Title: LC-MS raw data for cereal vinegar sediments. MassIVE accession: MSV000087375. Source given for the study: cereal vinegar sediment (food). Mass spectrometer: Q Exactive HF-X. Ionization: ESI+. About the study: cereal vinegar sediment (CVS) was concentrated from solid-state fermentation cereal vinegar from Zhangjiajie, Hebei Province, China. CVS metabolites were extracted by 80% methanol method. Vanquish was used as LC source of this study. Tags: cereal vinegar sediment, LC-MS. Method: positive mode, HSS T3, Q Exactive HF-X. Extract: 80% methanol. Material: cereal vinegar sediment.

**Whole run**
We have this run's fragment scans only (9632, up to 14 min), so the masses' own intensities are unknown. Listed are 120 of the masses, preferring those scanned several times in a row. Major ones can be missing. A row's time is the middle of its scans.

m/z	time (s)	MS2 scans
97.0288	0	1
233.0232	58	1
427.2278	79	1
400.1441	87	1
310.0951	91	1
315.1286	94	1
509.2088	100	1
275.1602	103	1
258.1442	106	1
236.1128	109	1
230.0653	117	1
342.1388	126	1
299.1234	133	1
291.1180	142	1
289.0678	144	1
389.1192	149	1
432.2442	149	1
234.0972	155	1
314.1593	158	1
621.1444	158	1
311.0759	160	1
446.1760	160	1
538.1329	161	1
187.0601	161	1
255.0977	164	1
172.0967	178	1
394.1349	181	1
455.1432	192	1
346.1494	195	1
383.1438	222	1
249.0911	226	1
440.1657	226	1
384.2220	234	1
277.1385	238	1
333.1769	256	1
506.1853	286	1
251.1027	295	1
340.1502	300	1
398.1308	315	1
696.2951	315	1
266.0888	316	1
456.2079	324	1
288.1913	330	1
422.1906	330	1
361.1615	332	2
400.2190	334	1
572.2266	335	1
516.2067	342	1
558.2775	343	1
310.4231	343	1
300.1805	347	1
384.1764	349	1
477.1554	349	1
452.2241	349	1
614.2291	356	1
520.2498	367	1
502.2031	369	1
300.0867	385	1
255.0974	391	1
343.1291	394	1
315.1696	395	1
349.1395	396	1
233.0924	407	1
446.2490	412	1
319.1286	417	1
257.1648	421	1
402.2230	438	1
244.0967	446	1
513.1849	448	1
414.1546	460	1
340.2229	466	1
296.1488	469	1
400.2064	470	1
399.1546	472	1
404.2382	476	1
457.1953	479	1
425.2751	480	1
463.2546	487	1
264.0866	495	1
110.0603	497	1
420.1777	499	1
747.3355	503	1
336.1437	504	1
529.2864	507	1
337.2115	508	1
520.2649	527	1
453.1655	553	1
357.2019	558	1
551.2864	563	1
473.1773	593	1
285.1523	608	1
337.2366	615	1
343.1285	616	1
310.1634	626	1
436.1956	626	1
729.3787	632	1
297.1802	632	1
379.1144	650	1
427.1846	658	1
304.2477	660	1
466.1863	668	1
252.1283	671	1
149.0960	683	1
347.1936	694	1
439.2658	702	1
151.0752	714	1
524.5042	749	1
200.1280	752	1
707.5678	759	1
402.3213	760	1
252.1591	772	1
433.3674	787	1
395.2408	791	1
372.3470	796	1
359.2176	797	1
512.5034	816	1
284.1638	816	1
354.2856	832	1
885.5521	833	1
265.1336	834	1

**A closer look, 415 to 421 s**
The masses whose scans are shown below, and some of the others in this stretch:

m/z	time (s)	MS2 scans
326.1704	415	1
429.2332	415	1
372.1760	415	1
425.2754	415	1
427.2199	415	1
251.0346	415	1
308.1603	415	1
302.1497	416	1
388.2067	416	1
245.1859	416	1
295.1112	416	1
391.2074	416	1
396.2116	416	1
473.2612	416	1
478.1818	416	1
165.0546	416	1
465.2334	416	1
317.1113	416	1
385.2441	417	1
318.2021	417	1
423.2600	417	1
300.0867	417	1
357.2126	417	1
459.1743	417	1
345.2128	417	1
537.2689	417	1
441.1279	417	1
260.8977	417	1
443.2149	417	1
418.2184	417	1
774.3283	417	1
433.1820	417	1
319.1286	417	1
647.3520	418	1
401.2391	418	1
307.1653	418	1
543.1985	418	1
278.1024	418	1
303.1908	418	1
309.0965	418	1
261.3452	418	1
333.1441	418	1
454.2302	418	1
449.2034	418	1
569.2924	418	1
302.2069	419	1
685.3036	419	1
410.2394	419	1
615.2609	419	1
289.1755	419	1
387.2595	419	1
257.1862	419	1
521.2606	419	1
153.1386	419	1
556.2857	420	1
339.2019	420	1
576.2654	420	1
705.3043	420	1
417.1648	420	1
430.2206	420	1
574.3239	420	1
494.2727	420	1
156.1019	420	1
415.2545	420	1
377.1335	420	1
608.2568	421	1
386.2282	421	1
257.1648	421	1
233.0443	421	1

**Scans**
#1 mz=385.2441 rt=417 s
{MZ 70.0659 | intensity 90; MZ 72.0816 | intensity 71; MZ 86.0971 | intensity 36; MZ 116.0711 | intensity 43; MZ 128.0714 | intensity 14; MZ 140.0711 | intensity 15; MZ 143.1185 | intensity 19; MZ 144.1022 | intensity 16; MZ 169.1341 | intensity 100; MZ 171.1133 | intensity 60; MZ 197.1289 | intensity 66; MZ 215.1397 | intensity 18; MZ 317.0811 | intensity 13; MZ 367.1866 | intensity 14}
Assigned product ions: 169.1341 C9H17N2O+, 72.0816 C4H10N+, 70.0659 C4H8N+. Likely formula C18H32N4O5 ([M+H]+, ion C18H33N4O5+). Confidence 0.84.

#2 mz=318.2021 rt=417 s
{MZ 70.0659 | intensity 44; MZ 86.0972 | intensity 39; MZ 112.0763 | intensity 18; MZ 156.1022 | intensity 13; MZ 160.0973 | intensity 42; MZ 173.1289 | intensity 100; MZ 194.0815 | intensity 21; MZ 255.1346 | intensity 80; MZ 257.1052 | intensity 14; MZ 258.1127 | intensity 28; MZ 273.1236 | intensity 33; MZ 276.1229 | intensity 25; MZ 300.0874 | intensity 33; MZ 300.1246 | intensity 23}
Likely formula C14H27N3O5 ([M+H]+, ion C14H28N3O5+). A better scan would help confirm this. Confidence 0.91.

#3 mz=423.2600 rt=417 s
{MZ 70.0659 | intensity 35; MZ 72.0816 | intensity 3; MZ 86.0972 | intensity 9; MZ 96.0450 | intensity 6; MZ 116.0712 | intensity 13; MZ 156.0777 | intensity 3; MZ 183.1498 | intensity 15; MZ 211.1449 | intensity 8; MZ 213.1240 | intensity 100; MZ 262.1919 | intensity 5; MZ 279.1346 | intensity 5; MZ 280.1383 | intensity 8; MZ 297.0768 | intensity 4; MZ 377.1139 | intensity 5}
Assigned ions: 213.1240 C10H17N2O3+, 183.1498 C10H19N2O+, 70.0659 C4H8N+. Likely formula C21H34N4O5 ([M+H]+, ion C21H35N4O5+). Confidence 0.99. Class: Polypeptides.

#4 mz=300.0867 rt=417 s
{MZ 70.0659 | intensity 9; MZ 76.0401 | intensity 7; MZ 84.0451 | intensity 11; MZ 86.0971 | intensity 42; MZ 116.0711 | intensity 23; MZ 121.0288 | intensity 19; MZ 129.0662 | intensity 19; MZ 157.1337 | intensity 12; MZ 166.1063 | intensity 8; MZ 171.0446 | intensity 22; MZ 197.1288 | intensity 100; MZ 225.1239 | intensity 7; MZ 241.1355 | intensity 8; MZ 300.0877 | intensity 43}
Precursor loses C5H7NO3 to 171.0446. Small ions: 129.0662 C5H9N2O2+, 116.0711 C5H10NO2+, 86.0971 C5H12N+, 84.0451 C4H6NO+, 70.0659 C4H8N+.

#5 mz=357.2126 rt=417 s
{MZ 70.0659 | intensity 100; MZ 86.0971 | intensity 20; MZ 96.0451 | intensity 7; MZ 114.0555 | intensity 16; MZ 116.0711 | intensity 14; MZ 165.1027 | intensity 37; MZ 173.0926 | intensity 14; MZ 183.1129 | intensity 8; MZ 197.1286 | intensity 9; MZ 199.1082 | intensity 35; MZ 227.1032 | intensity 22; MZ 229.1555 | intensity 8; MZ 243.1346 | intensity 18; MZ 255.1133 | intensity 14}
Ranked ion formulas (unconfirmed): C16H29N4O5+, score 0.20. Small ions: 173.0926 C7H13N2O3+, 165.1027 C9H13N2O+, 114.0555 C5H8NO2+, 86.0971 C5H12N+, 70.0659 C4H8N+.

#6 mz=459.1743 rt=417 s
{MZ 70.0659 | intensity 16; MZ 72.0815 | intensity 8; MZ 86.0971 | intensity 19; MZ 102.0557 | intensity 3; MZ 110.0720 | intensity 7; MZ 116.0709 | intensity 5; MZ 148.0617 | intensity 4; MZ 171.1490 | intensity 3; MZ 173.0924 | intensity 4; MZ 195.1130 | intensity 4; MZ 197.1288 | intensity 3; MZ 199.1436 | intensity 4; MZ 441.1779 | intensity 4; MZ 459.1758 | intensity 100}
Small ions: 116.0709 C5H10NO2+, 110.0720 C5H8N3+, 86.0971 C5H12N+, 72.0815 C4H10N+, 70.0659 C4H8N+.

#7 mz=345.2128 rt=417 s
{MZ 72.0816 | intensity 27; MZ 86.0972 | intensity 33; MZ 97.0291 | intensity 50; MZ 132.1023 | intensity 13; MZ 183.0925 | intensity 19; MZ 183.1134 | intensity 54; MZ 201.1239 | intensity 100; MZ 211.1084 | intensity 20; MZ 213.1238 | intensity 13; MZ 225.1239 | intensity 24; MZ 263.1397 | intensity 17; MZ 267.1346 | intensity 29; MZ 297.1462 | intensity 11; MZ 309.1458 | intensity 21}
Likely formula C15H28N4O5 ([M+H]+, ion C15H29N4O5+). A better scan would help confirm this. Confidence 0.74.
Chance of each structure for C15H28N4O5 [M+H]+: 0.15 Val-Asn-Ile, CCC(C)C(NC(=O)C(CC(N)=O)NC(=O)C(N)C(C)C)C(=O)O; 0.05 Val-Asn-Leu, CC(C)CC(NC(=O)C(CC(N)=O)NC(=O)C(N)C(C)C)C(=O)O; 0.80 none of these

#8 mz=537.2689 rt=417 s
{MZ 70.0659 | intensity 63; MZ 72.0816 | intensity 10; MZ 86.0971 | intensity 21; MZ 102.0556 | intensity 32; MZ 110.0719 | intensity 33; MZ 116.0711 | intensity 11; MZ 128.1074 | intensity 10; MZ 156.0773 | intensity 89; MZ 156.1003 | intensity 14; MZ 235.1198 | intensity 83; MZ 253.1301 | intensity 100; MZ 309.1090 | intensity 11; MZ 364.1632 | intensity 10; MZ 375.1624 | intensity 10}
Small ions: 156.0773 C6H10N3O2+, 110.0719 C5H8N3+, 102.0556 C4H8NO2+, 86.0971 C5H12N+, 70.0659 C4H8N+.

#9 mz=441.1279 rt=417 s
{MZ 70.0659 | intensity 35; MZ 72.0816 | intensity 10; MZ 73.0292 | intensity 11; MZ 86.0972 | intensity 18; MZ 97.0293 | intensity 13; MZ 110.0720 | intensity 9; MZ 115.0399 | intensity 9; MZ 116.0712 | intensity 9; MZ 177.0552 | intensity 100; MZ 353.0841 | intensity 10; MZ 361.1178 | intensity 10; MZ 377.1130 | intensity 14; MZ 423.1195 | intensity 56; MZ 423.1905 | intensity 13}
Ranked ion formulas (unconfirmed): C14H25N4O10S+, score 0.33; C17H22ClN6O6+, score 0.17; C21H18N6NaO4+, score 0.09. Precursor loses H2O to 423.1195, CH2O2 + H2O to 377.1130. Small ions: 97.0293 C5H5O2+, 86.0972 C5H12N+, 73.0292 C3H5O2+, 72.0816 C4H10N+, 70.0659 C4H8N+.

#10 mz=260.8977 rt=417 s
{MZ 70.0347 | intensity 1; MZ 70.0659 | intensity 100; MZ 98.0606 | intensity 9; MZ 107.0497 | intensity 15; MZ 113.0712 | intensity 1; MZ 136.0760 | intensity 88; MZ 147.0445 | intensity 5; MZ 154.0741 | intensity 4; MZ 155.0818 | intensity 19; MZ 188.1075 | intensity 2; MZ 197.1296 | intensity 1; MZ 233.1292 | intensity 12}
Not annotated.

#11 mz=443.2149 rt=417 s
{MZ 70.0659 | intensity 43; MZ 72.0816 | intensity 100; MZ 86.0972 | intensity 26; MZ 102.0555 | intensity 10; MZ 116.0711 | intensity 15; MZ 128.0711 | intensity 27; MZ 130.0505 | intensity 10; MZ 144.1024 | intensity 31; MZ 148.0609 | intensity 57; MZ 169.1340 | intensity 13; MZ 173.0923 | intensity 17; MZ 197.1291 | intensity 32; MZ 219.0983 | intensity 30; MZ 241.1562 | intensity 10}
Ranked ion formulas (unconfirmed): C22H32N2NaO6+, score 0.17. Small ions: 144.1024 C7H14NO2+, 128.0711 C6H10NO2+, 86.0972 C5H12N+, 72.0816 C4H10N+, 70.0659 C4H8N+.

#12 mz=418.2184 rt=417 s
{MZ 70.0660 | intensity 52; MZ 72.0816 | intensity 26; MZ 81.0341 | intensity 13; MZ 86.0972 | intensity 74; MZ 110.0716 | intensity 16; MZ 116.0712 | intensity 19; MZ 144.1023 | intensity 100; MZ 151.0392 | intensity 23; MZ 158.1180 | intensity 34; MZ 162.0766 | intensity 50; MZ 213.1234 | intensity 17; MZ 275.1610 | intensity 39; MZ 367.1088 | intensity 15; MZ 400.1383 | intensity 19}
Ranked ion formulas (unconfirmed): C18H32N3O8+, score 0.43. Small ions: 162.0766 C6H12NO4+, 158.1180 C8H16NO2+, 144.1023 C7H14NO2+, 86.0972 C5H12N+, 70.0660 C4H8N+.

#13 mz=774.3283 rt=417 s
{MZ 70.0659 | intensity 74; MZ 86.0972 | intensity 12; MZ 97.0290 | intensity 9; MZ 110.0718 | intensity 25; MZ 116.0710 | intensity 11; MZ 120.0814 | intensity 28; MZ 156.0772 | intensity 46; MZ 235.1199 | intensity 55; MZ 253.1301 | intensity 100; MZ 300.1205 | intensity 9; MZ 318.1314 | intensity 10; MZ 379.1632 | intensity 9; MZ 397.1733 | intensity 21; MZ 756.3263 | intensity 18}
Small ions: 156.0772 C6H10N3O2+, 120.0814 C8H10N+, 110.0718 C5H8N3+, 86.0972 C5H12N+, 70.0659 C4H8N+.

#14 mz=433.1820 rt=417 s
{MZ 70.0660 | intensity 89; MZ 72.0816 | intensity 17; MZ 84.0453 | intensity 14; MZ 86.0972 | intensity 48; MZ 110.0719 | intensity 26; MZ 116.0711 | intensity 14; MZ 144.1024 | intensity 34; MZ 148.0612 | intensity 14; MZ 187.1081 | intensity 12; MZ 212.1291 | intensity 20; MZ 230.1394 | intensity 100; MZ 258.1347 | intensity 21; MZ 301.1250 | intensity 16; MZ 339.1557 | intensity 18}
Ranked ion formulas (unconfirmed): C18H29N2O10+, score 0.21. Small ions: 144.1024 C7H14NO2+, 110.0719 C5H8N3+, 86.0972 C5H12N+, 72.0816 C4H10N+, 70.0660 C4H8N+.

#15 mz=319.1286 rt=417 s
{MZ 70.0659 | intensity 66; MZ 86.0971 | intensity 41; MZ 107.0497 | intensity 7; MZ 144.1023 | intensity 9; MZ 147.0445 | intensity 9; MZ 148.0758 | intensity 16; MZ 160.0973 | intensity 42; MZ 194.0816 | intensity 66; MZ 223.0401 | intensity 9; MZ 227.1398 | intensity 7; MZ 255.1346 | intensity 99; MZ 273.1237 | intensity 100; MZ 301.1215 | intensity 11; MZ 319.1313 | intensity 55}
Fragment formulas: 273.1237 C15H17N2O3+, 194.0816 C10H12NO3+, 160.0973 C7H14NO3+, 70.0659 C4H8N+. Likely formula C16H18N2O5 ([M+H]+, ion C16H19N2O5+). Confidence 0.83.

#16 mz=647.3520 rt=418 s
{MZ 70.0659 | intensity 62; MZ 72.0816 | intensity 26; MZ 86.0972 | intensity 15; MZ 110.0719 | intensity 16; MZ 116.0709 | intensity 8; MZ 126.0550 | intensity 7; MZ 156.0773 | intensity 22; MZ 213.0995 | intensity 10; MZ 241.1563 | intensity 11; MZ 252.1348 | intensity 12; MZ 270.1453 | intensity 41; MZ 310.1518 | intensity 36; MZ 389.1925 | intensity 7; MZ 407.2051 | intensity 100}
Small ions: 156.0773 C6H10N3O2+, 110.0719 C5H8N3+, 86.0972 C5H12N+, 72.0816 C4H10N+, 70.0659 C4H8N+.

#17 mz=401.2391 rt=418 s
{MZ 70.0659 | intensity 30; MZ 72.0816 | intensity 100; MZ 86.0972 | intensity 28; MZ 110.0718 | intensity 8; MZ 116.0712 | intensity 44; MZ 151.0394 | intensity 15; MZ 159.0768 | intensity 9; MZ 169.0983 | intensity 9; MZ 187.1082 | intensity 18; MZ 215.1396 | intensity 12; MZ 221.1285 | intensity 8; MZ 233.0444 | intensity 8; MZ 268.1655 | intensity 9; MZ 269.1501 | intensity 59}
Assigned ions: 269.1501 C13H21N2O4+, 187.1082 C8H15N2O3+, 116.0712 C5H10NO2+, 86.0972 C5H12N+, 72.0816 C4H10N+, 70.0659 C4H8N+. Likely formula C18H32N4O6 ([M+H]+, ion C18H33N4O6+). Confidence 0.99.

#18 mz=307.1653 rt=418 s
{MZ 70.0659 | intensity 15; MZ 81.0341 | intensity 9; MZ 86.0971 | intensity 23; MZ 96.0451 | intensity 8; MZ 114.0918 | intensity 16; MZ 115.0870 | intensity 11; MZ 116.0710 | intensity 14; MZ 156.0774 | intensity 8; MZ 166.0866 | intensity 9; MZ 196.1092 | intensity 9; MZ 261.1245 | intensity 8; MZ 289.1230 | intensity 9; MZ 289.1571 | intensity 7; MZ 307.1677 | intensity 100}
Assigned product ions: 166.0866 C9H12NO2+, 116.0710 C5H10NO2+, 115.0870 C5H11N2O+, 114.0918 C6H12NO+, 86.0971 C5H12N+, 70.0659 C4H8N+. Likely formula C16H22N2O4 ([M+H]+, ion C16H23N2O4+). Confidence 0.77.

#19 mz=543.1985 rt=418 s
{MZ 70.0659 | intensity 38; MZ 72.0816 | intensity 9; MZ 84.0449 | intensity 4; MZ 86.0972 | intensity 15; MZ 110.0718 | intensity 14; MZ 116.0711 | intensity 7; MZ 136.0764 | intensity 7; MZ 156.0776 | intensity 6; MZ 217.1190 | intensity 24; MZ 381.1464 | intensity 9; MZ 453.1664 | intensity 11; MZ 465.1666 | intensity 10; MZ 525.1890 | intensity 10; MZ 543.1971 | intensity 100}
Ranked ion formulas (unconfirmed): C28H27N6O6+, score 0.34. Small ions: 116.0711 C5H10NO2+, 110.0718 C5H8N3+, 86.0972 C5H12N+, 72.0816 C4H10N+, 70.0659 C4H8N+.

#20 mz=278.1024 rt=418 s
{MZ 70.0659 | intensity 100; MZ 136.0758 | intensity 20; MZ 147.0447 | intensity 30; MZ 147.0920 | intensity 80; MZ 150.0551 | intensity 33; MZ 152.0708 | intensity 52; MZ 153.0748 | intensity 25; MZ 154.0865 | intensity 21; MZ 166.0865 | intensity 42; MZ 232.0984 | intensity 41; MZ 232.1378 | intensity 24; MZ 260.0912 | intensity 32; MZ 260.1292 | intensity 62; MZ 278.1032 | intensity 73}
Assigned ions: 232.0984 C13H14NO3+, 166.0865 C9H12NO2+, 152.0708 C8H10NO2+, 70.0659 C4H8N+. Tentative composition C14H16NO5+. Confidence 0.78.

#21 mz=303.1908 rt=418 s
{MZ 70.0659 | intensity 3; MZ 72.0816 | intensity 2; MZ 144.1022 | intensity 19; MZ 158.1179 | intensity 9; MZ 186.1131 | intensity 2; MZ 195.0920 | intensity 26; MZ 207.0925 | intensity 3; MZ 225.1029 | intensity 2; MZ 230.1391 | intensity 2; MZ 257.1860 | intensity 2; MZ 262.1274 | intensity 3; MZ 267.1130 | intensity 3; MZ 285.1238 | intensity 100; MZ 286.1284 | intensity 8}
Tentative composition C14H27N2O5+. This spectrum alone may not be enough to confirm it. Some main peaks are unassigned, so the spectrum may be mixed.

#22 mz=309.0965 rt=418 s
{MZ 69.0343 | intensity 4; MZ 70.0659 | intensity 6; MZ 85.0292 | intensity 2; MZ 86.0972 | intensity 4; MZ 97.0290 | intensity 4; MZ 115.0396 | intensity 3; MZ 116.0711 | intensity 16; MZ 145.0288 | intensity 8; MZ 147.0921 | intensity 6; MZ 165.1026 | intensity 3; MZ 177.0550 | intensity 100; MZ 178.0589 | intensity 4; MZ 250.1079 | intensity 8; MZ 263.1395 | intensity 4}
Fragment formulas: 177.0550 C10H9O3+, 145.0288 C9H5O2+, 97.0290 C5H5O2+, 69.0343 C4H5O+. Tentative composition C15H17O7+. Confidence 0.70.
Chance of each structure for C15H18O8 [M+H-H2O]+: 0.05 COc1cc(C=CC(=O)OC2OC(CO)C(O)C2O)ccc1O; 0.04 COc1cc(C=CC(=O)O)ccc1OC1OC(CO)C(O)C1O (in silico); 0.04 5-O-(trans-feruloyl)-arabinofuranose, COc1cc(C=CC(=O)OCC2OC(O)C(O)C2O)ccc1O; 0.87 none of these

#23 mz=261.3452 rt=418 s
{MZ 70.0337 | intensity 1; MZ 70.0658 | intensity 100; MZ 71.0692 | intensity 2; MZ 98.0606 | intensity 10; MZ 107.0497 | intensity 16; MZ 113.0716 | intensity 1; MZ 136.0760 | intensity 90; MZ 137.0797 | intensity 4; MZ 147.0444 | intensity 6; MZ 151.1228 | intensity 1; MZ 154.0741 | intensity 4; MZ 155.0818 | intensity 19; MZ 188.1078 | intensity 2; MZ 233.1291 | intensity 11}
Not annotated.

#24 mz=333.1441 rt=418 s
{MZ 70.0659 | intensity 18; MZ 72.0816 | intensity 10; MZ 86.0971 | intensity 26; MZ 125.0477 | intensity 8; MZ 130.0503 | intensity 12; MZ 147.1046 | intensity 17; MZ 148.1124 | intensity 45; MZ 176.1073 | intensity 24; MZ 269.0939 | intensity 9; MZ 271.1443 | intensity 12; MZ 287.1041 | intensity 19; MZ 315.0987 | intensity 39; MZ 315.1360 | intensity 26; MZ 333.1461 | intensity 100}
Peaks explained: 148.1124 C10H14N+, 86.0971 C5H12N+. Tentative composition C17H21N2O5+. Confidence 0.57.

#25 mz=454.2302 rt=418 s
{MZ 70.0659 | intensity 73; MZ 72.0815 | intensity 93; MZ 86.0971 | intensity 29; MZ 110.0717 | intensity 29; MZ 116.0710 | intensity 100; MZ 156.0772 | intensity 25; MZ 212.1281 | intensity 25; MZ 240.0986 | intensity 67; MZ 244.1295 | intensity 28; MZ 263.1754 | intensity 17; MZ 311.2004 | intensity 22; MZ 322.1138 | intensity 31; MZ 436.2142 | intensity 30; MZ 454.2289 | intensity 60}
Small ions: 116.0710 C5H10NO2+, 110.0717 C5H8N3+, 86.0971 C5H12N+, 72.0815 C4H10N+, 70.0659 C4H8N+.

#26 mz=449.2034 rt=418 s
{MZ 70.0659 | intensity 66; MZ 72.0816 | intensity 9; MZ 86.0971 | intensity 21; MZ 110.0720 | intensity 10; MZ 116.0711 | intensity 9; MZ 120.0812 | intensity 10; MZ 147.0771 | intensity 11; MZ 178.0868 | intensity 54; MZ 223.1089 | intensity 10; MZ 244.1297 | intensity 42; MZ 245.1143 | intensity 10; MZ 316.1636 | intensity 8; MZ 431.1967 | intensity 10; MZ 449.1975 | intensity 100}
Small ions: 147.0771 C5H11N2O3+, 120.0812 C8H10N+, 110.0720 C5H8N3+, 86.0971 C5H12N+, 70.0659 C4H8N+.

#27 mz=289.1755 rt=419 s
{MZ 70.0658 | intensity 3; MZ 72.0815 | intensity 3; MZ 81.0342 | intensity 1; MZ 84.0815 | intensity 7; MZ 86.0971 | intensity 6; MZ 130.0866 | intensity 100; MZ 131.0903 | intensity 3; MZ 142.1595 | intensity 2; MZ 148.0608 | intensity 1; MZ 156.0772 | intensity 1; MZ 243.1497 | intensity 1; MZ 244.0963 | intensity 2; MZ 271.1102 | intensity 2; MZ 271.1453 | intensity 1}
Fragment formulas: 130.0866 C6H12NO2+, 86.0971 C5H12N+, 84.0815 C5H10N+. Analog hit: ValylIsoleucine | CCC(C)C(NC(=O)C(N)C(C)C)C(=O)O | [M+H]+ | delta +58.0055 | +C2H2O2. 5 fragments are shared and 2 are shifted. Ion C13H25N2O5+, neutral C13H24N2O5. Treat the relationship as a lead only.

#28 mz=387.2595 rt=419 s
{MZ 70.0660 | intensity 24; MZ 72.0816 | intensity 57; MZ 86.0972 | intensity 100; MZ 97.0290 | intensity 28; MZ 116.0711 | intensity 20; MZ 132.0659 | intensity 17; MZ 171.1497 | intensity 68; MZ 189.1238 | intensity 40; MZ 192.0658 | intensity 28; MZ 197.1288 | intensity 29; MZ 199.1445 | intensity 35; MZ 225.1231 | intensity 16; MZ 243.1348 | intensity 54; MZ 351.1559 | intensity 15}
Ranked ion formulas (unconfirmed): C18H35N4O5+, score 0.24. Small ions: 171.1497 C9H19N2O+, 97.0290 C5H5O2+, 86.0972 C5H12N+, 72.0816 C4H10N+, 70.0660 C4H8N+.

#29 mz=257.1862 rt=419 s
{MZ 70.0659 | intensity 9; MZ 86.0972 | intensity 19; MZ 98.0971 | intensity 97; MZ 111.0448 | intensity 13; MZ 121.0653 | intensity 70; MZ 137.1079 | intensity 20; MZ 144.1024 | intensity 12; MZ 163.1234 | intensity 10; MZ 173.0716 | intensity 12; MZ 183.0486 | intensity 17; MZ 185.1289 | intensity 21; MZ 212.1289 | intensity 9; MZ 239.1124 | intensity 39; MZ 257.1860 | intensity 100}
Assigned ions: 121.0653 C8H9O+, 98.0971 C6H12N+. Likely formula C13H24N2O3 ([M+H]+, ion C13H25N2O3+). Confidence 0.72.

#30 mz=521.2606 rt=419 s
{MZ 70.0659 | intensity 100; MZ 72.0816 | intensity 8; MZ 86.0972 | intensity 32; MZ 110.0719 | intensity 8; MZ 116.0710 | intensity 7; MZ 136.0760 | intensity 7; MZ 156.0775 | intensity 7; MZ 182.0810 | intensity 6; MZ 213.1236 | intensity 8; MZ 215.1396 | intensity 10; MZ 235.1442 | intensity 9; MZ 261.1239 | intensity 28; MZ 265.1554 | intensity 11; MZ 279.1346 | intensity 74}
Assigned product ions: 279.1346 C14H19N2O4+, 261.1239 C14H17N2O3+, 86.0972 C5H12N+, 70.0659 C4H8N+. Likely formula C25H36N4O8 ([M+H]+, ion C25H37N4O8+). Confidence 1.00.

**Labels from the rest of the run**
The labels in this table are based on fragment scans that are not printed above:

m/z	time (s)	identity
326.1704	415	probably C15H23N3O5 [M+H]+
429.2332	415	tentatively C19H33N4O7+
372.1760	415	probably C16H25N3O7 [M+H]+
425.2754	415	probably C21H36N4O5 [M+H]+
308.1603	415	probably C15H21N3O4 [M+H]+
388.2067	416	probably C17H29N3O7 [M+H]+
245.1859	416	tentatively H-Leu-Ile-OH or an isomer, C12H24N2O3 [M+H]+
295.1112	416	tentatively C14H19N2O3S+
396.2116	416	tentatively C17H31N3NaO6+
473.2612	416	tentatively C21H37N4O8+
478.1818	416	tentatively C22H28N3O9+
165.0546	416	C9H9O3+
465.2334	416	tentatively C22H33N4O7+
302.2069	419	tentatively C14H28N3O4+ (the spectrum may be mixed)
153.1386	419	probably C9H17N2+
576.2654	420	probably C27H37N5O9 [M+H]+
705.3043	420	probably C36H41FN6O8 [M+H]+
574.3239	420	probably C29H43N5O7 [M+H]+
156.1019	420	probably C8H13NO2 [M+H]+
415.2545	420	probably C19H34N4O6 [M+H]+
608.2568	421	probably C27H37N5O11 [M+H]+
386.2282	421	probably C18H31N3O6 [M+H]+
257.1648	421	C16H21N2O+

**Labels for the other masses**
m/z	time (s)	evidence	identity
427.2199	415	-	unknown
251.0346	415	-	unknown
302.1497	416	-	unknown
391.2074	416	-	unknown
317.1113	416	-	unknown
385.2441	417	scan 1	probably C18H32N4O5 [M+H]+
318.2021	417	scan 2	probably C14H27N3O5 [M+H]+
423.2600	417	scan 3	probably C21H34N4O5 [M+H]+
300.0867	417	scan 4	unknown
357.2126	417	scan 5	unknown
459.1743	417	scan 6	unknown
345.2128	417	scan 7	probably C15H28N4O5 [M+H]+
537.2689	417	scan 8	unknown
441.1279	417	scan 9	unknown
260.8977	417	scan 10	unknown
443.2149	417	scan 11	unknown
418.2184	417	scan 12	unknown
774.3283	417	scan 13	unknown
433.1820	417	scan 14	unknown
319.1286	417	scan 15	probably C16H18N2O5 [M+H]+
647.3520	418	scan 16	unknown
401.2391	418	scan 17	probably C18H32N4O6 [M+H]+
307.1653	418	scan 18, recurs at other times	probably C16H22N2O4 [M+H]+ (perhaps background, or a peak's tail)
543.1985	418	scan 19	unknown
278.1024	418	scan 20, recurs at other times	tentatively C14H16NO5+ (perhaps background, or a peak's tail)
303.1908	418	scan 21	tentatively C14H27N2O5+ (the spectrum may be mixed)
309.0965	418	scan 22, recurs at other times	tentatively C15H17O7+ (perhaps background, or a peak's tail)
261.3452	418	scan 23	unknown
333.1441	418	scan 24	tentatively C17H21N2O5+
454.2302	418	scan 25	unknown
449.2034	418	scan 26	unknown
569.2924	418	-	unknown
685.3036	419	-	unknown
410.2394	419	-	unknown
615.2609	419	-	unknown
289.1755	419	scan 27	probably C13H24N2O5 [M+H]+
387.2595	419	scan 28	unknown
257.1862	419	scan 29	probably C13H24N2O3 [M+H]+
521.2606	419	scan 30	probably C25H36N4O8 [M+H]+
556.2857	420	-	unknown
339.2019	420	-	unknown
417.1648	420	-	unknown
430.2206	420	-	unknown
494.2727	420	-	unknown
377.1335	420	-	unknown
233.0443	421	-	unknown